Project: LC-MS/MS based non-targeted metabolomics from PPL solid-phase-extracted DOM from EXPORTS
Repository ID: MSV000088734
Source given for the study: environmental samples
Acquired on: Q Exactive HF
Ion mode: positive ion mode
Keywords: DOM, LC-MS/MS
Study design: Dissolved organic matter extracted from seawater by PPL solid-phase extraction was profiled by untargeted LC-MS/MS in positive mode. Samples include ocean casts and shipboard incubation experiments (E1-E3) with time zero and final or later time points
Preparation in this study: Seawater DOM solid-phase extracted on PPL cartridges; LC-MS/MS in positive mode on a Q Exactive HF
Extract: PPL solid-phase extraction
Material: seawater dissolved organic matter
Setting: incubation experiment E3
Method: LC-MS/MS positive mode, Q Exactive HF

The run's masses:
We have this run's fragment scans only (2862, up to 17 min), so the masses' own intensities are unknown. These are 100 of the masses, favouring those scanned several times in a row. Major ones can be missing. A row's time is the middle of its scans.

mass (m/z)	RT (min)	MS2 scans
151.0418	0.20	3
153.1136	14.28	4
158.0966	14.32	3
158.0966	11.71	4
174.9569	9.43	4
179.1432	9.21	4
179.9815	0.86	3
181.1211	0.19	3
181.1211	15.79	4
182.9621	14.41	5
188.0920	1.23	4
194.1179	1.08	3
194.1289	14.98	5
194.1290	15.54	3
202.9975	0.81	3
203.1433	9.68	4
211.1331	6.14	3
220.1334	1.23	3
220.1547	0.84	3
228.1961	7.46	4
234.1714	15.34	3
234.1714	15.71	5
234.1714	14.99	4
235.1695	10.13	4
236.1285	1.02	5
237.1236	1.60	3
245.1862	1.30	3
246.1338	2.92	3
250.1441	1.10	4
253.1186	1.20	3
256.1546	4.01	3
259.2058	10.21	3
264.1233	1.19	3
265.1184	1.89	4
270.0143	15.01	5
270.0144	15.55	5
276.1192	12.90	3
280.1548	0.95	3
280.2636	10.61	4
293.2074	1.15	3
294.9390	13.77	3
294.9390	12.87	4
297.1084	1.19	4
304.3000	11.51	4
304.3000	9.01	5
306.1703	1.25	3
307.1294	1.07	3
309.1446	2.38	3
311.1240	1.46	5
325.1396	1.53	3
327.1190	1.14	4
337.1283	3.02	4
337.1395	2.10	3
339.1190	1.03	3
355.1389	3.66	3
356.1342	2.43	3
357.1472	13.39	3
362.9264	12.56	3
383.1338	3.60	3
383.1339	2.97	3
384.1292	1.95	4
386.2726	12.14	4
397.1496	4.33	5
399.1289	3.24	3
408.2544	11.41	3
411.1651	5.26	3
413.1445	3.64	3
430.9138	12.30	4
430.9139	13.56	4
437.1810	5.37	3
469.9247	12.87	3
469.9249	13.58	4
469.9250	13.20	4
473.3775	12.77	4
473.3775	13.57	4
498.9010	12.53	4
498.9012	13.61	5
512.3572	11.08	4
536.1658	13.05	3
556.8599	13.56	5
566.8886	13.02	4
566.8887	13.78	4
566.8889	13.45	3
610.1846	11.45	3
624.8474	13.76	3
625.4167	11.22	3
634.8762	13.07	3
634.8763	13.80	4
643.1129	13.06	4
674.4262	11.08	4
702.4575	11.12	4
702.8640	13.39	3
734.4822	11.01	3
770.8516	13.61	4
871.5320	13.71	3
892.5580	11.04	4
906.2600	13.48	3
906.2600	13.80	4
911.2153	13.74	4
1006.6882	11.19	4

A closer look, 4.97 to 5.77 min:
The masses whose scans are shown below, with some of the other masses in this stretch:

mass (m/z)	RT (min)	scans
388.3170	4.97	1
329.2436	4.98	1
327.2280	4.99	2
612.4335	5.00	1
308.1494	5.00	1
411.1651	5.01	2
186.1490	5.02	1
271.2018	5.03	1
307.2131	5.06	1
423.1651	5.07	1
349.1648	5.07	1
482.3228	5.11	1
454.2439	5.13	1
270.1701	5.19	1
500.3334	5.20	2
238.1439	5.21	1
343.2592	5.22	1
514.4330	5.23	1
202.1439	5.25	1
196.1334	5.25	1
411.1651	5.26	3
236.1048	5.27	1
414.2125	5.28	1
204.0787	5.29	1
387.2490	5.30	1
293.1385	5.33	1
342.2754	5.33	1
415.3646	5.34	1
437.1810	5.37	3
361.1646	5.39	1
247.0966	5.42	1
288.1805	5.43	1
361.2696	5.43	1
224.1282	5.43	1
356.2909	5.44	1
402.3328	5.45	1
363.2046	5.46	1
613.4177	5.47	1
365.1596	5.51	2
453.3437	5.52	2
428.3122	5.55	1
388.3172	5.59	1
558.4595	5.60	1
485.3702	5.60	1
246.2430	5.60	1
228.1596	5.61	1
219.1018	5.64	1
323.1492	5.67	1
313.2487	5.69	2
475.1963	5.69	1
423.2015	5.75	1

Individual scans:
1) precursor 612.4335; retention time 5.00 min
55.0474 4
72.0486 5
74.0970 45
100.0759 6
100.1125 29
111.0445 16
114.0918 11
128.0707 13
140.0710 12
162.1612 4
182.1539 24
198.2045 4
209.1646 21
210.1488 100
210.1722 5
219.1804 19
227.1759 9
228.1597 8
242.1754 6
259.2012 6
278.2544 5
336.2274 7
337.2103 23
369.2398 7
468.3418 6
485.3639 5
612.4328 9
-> C31H58N5O7+; most likely C31H57N5O7 as [M+H]+. No structure assigned. Likely class: Fatty Acyls.
Annotated peaks:
  612.4328 = C31H58N5O7+ precursor
  468.3418 = C20H46N5O7+ (C11H12 lost)
  369.2398 = C19H33N2O5+
  337.2103 = C13H29N4O6+
  242.1754 = C13H24NO3+
  228.1597 = C12H22NO3+
  227.1759 = C12H23N2O2+
  210.1722 = C10H20N5+
  210.1488 = C12H20NO2+
  182.1539 = C11H20NO+
  162.1612 = C7H20N3O+
  140.0710 = C7H10NO2+
  128.0707 = C6H10NO2+
  114.0918 = C6H12NO+
  111.0445 = C6H7O2+
  100.1125 = C6H14N+
  100.0759 = C5H10NO+
  74.0970 = C4H12N+

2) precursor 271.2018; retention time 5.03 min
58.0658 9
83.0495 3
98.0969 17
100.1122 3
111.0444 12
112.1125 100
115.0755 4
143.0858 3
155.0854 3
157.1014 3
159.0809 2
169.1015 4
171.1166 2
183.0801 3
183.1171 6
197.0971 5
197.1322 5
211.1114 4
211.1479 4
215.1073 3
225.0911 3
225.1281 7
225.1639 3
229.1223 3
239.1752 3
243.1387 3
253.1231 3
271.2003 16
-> C14H27N2O3+; most likely C14H26N2O3 as [M+H]+. No structure assigned.
Annotated peaks:
  271.2003 = C14H27N2O3+ precursor
  115.0755 = C6H11O2+ (C8H16N2O lost)
  112.1125 = C7H14N+ (C7H13NO3 lost)
  111.0444 = C6H7O2+ (C8H20N2O lost)
  98.0969 = C6H12N+ (C8H15NO3 lost)
  58.0658 = C3H8N+

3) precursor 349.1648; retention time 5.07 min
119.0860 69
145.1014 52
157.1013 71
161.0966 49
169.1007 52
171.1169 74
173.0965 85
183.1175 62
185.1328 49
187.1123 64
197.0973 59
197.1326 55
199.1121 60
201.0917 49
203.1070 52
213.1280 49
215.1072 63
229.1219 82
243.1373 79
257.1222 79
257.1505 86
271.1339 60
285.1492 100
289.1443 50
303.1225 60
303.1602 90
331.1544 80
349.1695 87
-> C19H25O6+; most likely C19H24O6 as [M+H]+. No structure assigned.
Annotated peaks:
  349.1695 = C19H25O6+ precursor
  331.1544 = C19H23O5+ (H2O lost)
  303.1602 = C18H23O4+ (CH2O2 lost)
  289.1443 = C17H21O4+ (C2H4O2 lost)
  285.1492 = C18H21O3+ (CH2O2 + H2O lost)
  271.1339 = C17H19O3+ (C2H6O3 lost)
  215.1072 = C14H15O2+ (C5H10O4 lost)
  213.1280 = C15H17O+ (C4H8O5 lost)
  203.1070 = C13H15O2+ (C6H10O4 lost)
  201.0917 = C13H13O2+ (C6H12O4 lost)
  199.1121 = C14H15O+ (C5H10O5 lost)
  197.1326 = C15H17+ (C4H8O6 lost)
  197.0973 = C14H13O+ (C5H12O5 lost)
  187.1123 = C13H15O+ (C6H10O5 lost)
  185.1328 = C14H17+ (C5H8O6 lost)
  183.1175 = C14H15+ (C5H10O6 lost)
  173.0965 = C12H13O+ (C7H12O5 lost)
  171.1169 = C13H15+ (C6H10O6 lost)
  161.0966 = C11H13O+ (C8H12O5 lost)
  157.1013 = C12H13+ (C7H12O6 lost)
  145.1014 = C11H13+
  119.0860 = C9H11+

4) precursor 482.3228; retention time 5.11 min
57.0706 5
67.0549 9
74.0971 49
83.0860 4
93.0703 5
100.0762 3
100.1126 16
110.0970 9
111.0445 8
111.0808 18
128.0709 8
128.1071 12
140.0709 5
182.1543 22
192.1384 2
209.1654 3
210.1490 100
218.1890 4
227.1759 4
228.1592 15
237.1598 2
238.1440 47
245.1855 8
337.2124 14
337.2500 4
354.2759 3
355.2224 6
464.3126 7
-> Best ion formula, uncertain: C25H44N3O6+.
Annotated peaks:
  464.3126 = C25H42N3O5+ (H2O lost)
  337.2500 = C19H33N2O3+ (C6H11NO3 lost)
  337.2124 = C18H29N2O4+ (C7H15NO2 lost)
  238.1440 = C13H20NO3+
  210.1490 = C12H20NO2+
  182.1543 = C11H20NO+
  140.0709 = C7H10NO2+
  128.1071 = C7H14NO+
  128.0709 = C6H10NO2+
  111.0808 = C7H11O+
  111.0445 = C6H7O2+
  110.0970 = C7H12N+
  100.1126 = C6H14N+
  93.0703 = C7H9+
  83.0860 = C6H11+
  74.0971 = C4H12N+
  67.0549 = C5H7+
  57.0706 = C4H9+

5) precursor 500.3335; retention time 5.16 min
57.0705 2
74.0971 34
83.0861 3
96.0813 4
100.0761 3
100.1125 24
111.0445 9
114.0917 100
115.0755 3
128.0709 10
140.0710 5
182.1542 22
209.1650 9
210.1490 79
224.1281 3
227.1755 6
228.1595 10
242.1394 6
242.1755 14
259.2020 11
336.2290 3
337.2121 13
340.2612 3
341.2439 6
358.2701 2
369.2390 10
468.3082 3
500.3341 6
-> C25H46N3O7+; most likely C25H45N3O7 as [M+H]+. No structure assigned. Likely class: Fatty Acyls.
Annotated peaks:
  500.3341 = C25H46N3O7+ precursor
  369.2390 = C19H33N2O5+ (C6H13NO2 lost)
  341.2439 = C18H33N2O4+ (C7H13NO3 lost)
  259.2020 = C13H27N2O3+
  242.1755 = C13H24NO3+
  242.1394 = C12H20NO4+
  228.1595 = C12H22NO3+
  227.1755 = C12H23N2O2+
  210.1490 = C12H20NO2+
  209.1650 = C12H21N2O+
  182.1542 = C11H20NO+
  140.0710 = C7H10NO2+
  128.0709 = C6H10NO2+
  114.0917 = C6H12NO+
  111.0445 = C6H7O2+
  100.1125 = C6H14N+
  96.0813 = C6H10N+
  74.0971 = C4H12N+

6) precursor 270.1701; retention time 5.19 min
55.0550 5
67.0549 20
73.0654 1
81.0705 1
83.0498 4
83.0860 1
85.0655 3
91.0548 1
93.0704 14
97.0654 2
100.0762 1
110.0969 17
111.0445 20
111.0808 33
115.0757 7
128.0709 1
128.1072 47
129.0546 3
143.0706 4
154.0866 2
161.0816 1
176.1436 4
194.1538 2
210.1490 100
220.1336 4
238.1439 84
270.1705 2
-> C14H24NO4+; most likely C14H23NO4 as [M+H]+. No structure assigned.
Annotated peaks:
  270.1705 = C14H24NO4+ precursor
  238.1439 = C13H20NO3+ (CH4O lost)
  220.1336 = C13H18NO2+
  210.1490 = C12H20NO2+ (C2H4O2 lost)
  176.1436 = C12H18N+ (C2H6O4 lost)
  128.1072 = C7H14NO+ (C7H10O3 lost)
  115.0757 = C6H11O2+ (C8H13NO2 lost)
  111.0808 = C7H11O+ (C7H13NO3 lost)
  111.0445 = C6H7O2+ (C8H17NO2 lost)
  110.0969 = C7H12N+ (C7H12O4 lost)
  93.0704 = C7H9+ (C7H15NO4 lost)
  83.0498 = C5H7O+ (C9H17NO3 lost)
  67.0549 = C5H7+
  55.0550 = C4H7+

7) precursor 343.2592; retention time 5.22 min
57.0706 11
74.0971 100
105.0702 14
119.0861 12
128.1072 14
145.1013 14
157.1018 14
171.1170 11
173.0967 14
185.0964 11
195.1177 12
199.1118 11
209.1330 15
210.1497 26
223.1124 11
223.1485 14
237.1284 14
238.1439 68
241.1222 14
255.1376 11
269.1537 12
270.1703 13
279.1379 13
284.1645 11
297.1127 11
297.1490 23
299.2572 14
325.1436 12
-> Best ion formula, uncertain: C18H35N2O4+.

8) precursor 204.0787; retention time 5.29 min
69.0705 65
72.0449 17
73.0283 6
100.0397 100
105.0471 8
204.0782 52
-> Best ion formula, uncertain: C9H15ClNO2+. Possibly formed in the source.
Annotated peaks:
  204.0782 = C9H15ClNO2+ precursor
  105.0471 = C5H10Cl+ (C4H5NO2 lost)
  100.0397 = C4H6NO2+ (C5H9Cl lost)
  73.0283 = C3H5O2+ (C6H10ClN lost)
  72.0449 = C3H6NO+ (C6H9ClO lost)
  69.0705 = C5H9+ (C4H6ClNO2 lost)

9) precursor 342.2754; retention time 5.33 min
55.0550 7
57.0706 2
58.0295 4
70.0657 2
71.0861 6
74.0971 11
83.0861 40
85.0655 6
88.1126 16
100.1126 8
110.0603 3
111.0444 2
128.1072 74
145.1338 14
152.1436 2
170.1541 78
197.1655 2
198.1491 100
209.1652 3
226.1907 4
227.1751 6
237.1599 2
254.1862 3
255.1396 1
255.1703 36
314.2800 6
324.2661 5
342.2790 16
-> C18H36N3O3+; most likely C18H35N3O3 as [M+H]+. No structure assigned.
Annotated peaks:
  342.2790 = C18H36N3O3+ precursor
  324.2661 = C18H34N3O2+ (H2O lost)
  255.1703 = C13H23N2O3+ (C5H13N lost)
  198.1491 = C11H20NO2+ (C7H16N2O lost)
  170.1541 = C10H20NO+ (C8H16N2O2 lost)
  145.1338 = C7H17N2O+ (C11H19NO2 lost)
  128.1072 = C7H14NO+
  100.1126 = C6H14N+
  88.1126 = C5H14N+
  85.0655 = C5H9O+
  83.0861 = C6H11+
  74.0971 = C4H12N+
  71.0861 = C5H11+
  55.0550 = C4H7+

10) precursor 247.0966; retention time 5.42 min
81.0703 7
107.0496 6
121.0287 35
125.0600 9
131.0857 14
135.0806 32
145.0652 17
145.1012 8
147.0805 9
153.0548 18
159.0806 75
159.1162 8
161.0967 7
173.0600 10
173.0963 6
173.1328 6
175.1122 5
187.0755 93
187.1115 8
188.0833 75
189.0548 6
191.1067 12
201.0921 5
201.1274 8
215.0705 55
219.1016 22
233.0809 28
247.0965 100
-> Ion formula C14H15O4+; adduct and structure open. Possibly formed in the source.
Annotated peaks:
  247.0965 = C14H15O4+ precursor
  233.0809 = C13H13O4+ (CH2 lost)
  219.1016 = C13H15O3+ (CO lost)
  215.0705 = C13H11O3+ (CH4O lost)
  201.0921 = C13H13O2+ (CH2O2 lost)
  191.1067 = C12H15O2+ (C2O2 lost)
  189.0548 = C11H9O3+ (C3H6O lost)
  188.0833 = C12H12O2+•
  187.0755 = C12H11O2+ (C2H4O2 lost)
  175.1122 = C12H15O+ (C2O3 lost)
  173.0963 = C12H13O+ (C2H2O3 lost)
  173.0600 = C11H9O2+ (C3H6O2 lost)
  161.0967 = C11H13O+ (C3H2O3 lost)
  159.0806 = C11H11O+ (C3H4O3 lost)
  153.0548 = C8H9O3+ (C6H6O lost)
  147.0805 = C10H11O+ (C4H4O3 lost)
  145.1012 = C11H13+ (C3H2O4 lost)
  145.0652 = C10H9O+ (C4H6O3 lost)
  135.0806 = C9H11O+ (C5H4O3 lost)
  131.0857 = C10H11+ (C4H4O4 lost)
  125.0600 = C7H9O2+ (C7H6O2 lost)
  121.0287 = C7H5O2+ (C7H10O2 lost)
  107.0496 = C7H7O+ (C7H8O3 lost)
  81.0703 = C6H9+ (C8H6O4 lost)

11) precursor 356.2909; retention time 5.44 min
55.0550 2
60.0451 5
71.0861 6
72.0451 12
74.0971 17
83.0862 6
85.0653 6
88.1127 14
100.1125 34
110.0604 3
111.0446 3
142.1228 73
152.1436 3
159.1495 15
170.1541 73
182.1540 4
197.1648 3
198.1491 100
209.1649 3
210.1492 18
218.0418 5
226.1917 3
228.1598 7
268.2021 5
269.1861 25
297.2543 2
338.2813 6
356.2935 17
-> C19H38N3O3+; most likely C19H37N3O3 as [M+H]+. No structure assigned.
Annotated peaks:
  356.2935 = C19H38N3O3+ precursor
  338.2813 = C19H36N3O2+ (H2O lost)
  269.1861 = C14H25N2O3+ (C5H13N lost)
  268.2021 = C14H26N3O2+ (C5H12O lost)
  228.1598 = C12H22NO3+ (C7H16N2 lost)
  210.1492 = C12H20NO2+ (C7H18N2O lost)
  198.1491 = C11H20NO2+ (C8H18N2O lost)
  170.1541 = C10H20NO+ (C9H18N2O2 lost)
  159.1495 = C8H19N2O+ (C11H19NO2 lost)
  142.1228 = C8H16NO+
  100.1125 = C6H14N+
  88.1127 = C5H14N+
  85.0653 = C5H9O+
  83.0862 = C6H11+
  74.0971 = C4H12N+
  72.0451 = C3H6NO+
  71.0861 = C5H11+
  60.0451 = C2H6NO+

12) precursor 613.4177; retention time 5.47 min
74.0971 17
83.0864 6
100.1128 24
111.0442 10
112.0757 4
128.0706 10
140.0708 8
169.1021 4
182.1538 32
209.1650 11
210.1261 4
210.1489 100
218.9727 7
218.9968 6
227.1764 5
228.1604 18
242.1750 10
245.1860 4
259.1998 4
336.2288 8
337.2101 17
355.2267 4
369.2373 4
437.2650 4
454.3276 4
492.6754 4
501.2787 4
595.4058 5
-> C31H57N4O8+; most likely C31H56N4O8 as [M+H]+. No structure assigned. Likely class: Fatty Acyls.
Annotated peaks:
  337.2101 = C13H29N4O6+
  336.2288 = C18H30N3O3+
  245.1860 = C12H25N2O3+
  228.1604 = C12H22NO3+
  227.1764 = C12H23N2O2+
  210.1489 = C12H20NO2+
  209.1650 = C12H21N2O+
  182.1538 = C11H20NO+
  140.0708 = C7H10NO2+
  128.0706 = C6H10NO2+
  111.0442 = C6H7O2+
  100.1128 = C6H14N+
  83.0864 = C6H11+
  74.0971 = C4H12N+

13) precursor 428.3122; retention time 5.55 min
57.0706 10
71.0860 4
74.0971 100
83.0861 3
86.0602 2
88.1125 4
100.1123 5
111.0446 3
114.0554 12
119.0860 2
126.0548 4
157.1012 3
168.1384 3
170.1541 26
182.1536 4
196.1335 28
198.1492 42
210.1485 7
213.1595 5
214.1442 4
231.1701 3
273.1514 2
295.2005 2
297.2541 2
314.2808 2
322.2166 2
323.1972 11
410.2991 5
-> C22H42N3O5+; most likely C22H41N3O5 as [M+H]+. No structure assigned. Likely class: Fatty Acyls.
Annotated peaks:
  198.1492 = C11H20NO2+
  196.1335 = C11H18NO2+
  170.1541 = C10H20NO+
  114.0554 = C5H8NO2+
  100.1123 = C6H14N+
  88.1125 = C5H14N+
  74.0971 = C4H12N+
  57.0706 = C4H9+

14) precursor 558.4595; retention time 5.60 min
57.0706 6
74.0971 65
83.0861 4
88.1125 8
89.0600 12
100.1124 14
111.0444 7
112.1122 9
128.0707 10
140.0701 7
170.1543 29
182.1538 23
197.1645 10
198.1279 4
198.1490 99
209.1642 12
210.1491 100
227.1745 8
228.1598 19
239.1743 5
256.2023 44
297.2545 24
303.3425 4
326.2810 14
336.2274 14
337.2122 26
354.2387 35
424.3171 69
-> By mass alone: 170.1543 C10H20NO+, 128.0707 C6H10NO2+, 112.1122 C7H14N+, 111.0444 C6H7O2+, 100.1124 C6H14N+, 89.0600 C4H9O2+, 88.1125 C5H14N+, 74.0971 C4H12N+, 57.0706 C4H9+.

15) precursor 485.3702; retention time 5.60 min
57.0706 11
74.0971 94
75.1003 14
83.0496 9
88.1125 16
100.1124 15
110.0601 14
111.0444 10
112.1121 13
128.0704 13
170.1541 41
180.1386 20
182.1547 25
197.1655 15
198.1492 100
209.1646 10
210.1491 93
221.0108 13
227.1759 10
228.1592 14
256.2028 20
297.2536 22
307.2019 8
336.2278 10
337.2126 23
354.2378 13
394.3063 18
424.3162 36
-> By mass alone: 170.1541 C10H20NO+, 112.1121 C7H14N+, 111.0444 C6H7O2+, 110.0601 C6H8NO+, 100.1124 C6H14N+, 88.1125 C5H14N+, 83.0496 C5H7O+, 74.0971 C4H12N+. Formula candidates: C25H49N4O5+ 0.14.

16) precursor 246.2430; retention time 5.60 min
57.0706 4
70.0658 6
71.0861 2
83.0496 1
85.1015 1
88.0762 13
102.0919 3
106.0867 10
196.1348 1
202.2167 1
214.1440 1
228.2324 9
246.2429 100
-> Ion formula C14H32NO2+; adduct and structure open.
Annotated peaks:
  246.2429 = C14H32NO2+ precursor
  228.2324 = C14H30NO+ (H2O lost)
  202.2167 = C12H28NO+ (C2H4O lost)
  85.1015 = C6H13+ (C8H19NO2 lost)
  83.0496 = C5H7O+
  71.0861 = C5H11+ (C9H21NO2 lost)
  57.0706 = C4H9+ (C10H23NO2 lost)

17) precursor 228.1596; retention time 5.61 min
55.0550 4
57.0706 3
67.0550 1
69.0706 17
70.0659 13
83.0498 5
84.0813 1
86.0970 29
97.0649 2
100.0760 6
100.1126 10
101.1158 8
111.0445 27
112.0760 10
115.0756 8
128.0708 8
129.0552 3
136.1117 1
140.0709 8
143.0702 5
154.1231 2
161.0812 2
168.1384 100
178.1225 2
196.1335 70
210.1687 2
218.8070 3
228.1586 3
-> Ion formula C12H22NO3+; adduct and structure open. Likely class: Fatty Acyls.
Annotated peaks:
  228.1586 = C12H22NO3+ precursor
  196.1335 = C11H18NO2+ (CH4O lost)
  168.1384 = C10H18NO+ (C2H4O2 lost)
  143.0702 = C7H11O3+ (C5H11N lost)
  140.0709 = C7H10NO2+ (C5H12O lost)
  128.0708 = C6H10NO2+ (C6H12O lost)
  115.0756 = C6H11O2+ (C6H11NO lost)
  112.0760 = C6H10NO+ (C6H12O2 lost)
  111.0445 = C6H7O2+ (C6H15NO lost)
  100.1126 = C6H14N+ (C6H8O3 lost)
  100.0760 = C5H10NO+ (C7H12O2 lost)
  86.0970 = C5H12N+ (C7H10O3 lost)
  83.0498 = C5H7O+ (C7H15NO2 lost)
  70.0659 = C4H8N+ (C8H14O3 lost)
  69.0706 = C5H9+ (C7H13NO3 lost)

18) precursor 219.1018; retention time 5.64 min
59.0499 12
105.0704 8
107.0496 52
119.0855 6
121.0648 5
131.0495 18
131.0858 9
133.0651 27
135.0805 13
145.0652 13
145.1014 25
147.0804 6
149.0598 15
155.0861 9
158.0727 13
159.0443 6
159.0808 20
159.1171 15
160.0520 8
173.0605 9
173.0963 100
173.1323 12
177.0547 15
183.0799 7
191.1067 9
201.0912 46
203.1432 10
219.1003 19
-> Ion formula C13H15O3+; adduct and structure open.
Annotated peaks:
  219.1003 = C13H15O3+ precursor
  201.0912 = C13H13O2+ (H2O lost)
  191.1067 = C12H15O2+ (CO lost)
  177.0547 = C10H9O3+ (C3H6 lost)
  173.0963 = C12H13O+ (CH2O2 lost)
  173.0605 = C11H9O2+ (C2H6O lost)
  159.0808 = C11H11O+ (C2H4O2 lost)
  159.0443 = C10H7O2+ (C3H8O lost)
  158.0727 = C11H10O+•
  155.0861 = C12H11+ (CH2O2 + H2O lost)
  149.0598 = C9H9O2+ (C4H6O lost)
  147.0804 = C10H11O+ (C3H4O2 lost)
  145.1014 = C11H13+ (C2H2O3 lost)
  145.0652 = C10H9O+ (C3H6O2 lost)
  135.0805 = C9H11O+ (C4H4O2 lost)
  133.0651 = C9H9O+ (C4H6O2 lost)
  131.0858 = C10H11+ (C3H4O3 lost)
  131.0495 = C9H7O+ (C4H8O2 lost)
  121.0648 = C8H9O+ (C5H6O2 lost)
  119.0855 = C9H11+ (C4H4O3 lost)
  107.0496 = C7H7O+ (C6H8O2 lost)
  105.0704 = C8H9+ (C5H6O3 lost)
  59.0499 = C3H7O+ (C10H8O2 lost)

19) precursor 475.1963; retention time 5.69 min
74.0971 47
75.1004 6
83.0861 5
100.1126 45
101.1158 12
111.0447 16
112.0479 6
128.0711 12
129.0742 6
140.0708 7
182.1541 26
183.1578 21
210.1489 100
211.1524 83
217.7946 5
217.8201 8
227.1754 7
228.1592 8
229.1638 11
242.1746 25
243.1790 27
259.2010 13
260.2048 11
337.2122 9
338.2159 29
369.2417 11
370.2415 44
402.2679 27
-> By mass alone: 140.0708 C7H10NO2+, 128.0711 C6H10NO2+, 111.0447 C6H7O2+, 100.1126 C6H14N+, 83.0861 C6H11+, 74.0971 C4H12N+.

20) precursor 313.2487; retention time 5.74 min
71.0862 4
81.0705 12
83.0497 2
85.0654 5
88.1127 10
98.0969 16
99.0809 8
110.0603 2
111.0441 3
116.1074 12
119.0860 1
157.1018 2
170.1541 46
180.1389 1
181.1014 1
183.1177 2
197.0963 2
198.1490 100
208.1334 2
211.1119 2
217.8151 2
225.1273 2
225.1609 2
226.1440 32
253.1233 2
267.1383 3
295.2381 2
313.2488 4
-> C17H33N2O3+; most likely C17H32N2O3 as [M+H]+. No structure assigned.
Possible structures for C17H32N2O3 [M+H]+ (probability):
  CCCCCNC(=O)CCCCC(=O)NCCCCCC=O (in silico) 0.11
  something else 0.89
Annotated peaks:
  313.2488 = C17H33N2O3+ precursor
  226.1440 = C12H20NO3+ (C5H13N lost)
  198.1490 = C11H20NO2+ (C6H13NO lost)
  170.1541 = C10H20NO+ (C7H13NO2 lost)
  116.1074 = C6H14NO+ (C11H19NO2 lost)
  99.0809 = C6H11O+
  98.0969 = C6H12N+
  88.1127 = C5H14N+
  85.0654 = C5H9O+
  81.0705 = C6H9+

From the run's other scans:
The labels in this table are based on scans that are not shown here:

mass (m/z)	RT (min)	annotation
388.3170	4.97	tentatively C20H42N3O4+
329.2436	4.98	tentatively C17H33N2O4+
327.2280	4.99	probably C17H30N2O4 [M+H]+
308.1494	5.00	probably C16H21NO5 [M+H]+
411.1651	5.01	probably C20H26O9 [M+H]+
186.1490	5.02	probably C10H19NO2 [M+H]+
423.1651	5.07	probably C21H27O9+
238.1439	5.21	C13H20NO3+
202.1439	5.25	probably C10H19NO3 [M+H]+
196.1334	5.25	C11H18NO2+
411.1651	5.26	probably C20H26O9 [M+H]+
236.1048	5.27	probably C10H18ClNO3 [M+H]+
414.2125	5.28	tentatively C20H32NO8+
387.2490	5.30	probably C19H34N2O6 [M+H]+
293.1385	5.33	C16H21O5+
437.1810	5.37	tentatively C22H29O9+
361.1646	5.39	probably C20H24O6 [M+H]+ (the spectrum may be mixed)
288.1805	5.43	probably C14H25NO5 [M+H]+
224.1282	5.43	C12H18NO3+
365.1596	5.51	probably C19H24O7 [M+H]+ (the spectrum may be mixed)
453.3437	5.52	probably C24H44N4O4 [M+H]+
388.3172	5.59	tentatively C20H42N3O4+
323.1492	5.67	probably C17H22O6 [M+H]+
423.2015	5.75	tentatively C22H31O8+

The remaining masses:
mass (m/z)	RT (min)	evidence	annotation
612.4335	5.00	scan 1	probably C31H57N5O7 [M+H]+
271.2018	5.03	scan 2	probably C14H26N2O3 [M+H]+
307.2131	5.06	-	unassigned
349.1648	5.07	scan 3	probably C19H24O6 [M+H]+
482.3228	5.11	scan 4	tentatively C25H44N3O6+
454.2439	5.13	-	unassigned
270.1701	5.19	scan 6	probably C14H23NO4 [M+H]+
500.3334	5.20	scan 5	probably C25H45N3O7 [M+H]+
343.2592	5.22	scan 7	tentatively C18H35N2O4+
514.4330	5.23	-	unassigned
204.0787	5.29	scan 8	tentatively C9H15ClNO2+
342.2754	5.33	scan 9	probably C18H35N3O3 [M+H]+
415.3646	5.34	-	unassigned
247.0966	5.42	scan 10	C14H15O4+
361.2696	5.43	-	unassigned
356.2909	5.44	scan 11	probably C19H37N3O3 [M+H]+
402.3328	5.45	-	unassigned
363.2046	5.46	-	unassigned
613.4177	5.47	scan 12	probably C31H56N4O8 [M+H]+
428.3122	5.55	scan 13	probably C22H41N3O5 [M+H]+
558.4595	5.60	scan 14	unassigned
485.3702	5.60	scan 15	unassigned
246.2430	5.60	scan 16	C14H32NO2+
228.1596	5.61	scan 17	C12H22NO3+
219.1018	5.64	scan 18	C13H15O3+
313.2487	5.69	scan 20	probably C17H32N2O3 [M+H]+
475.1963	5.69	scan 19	unassigned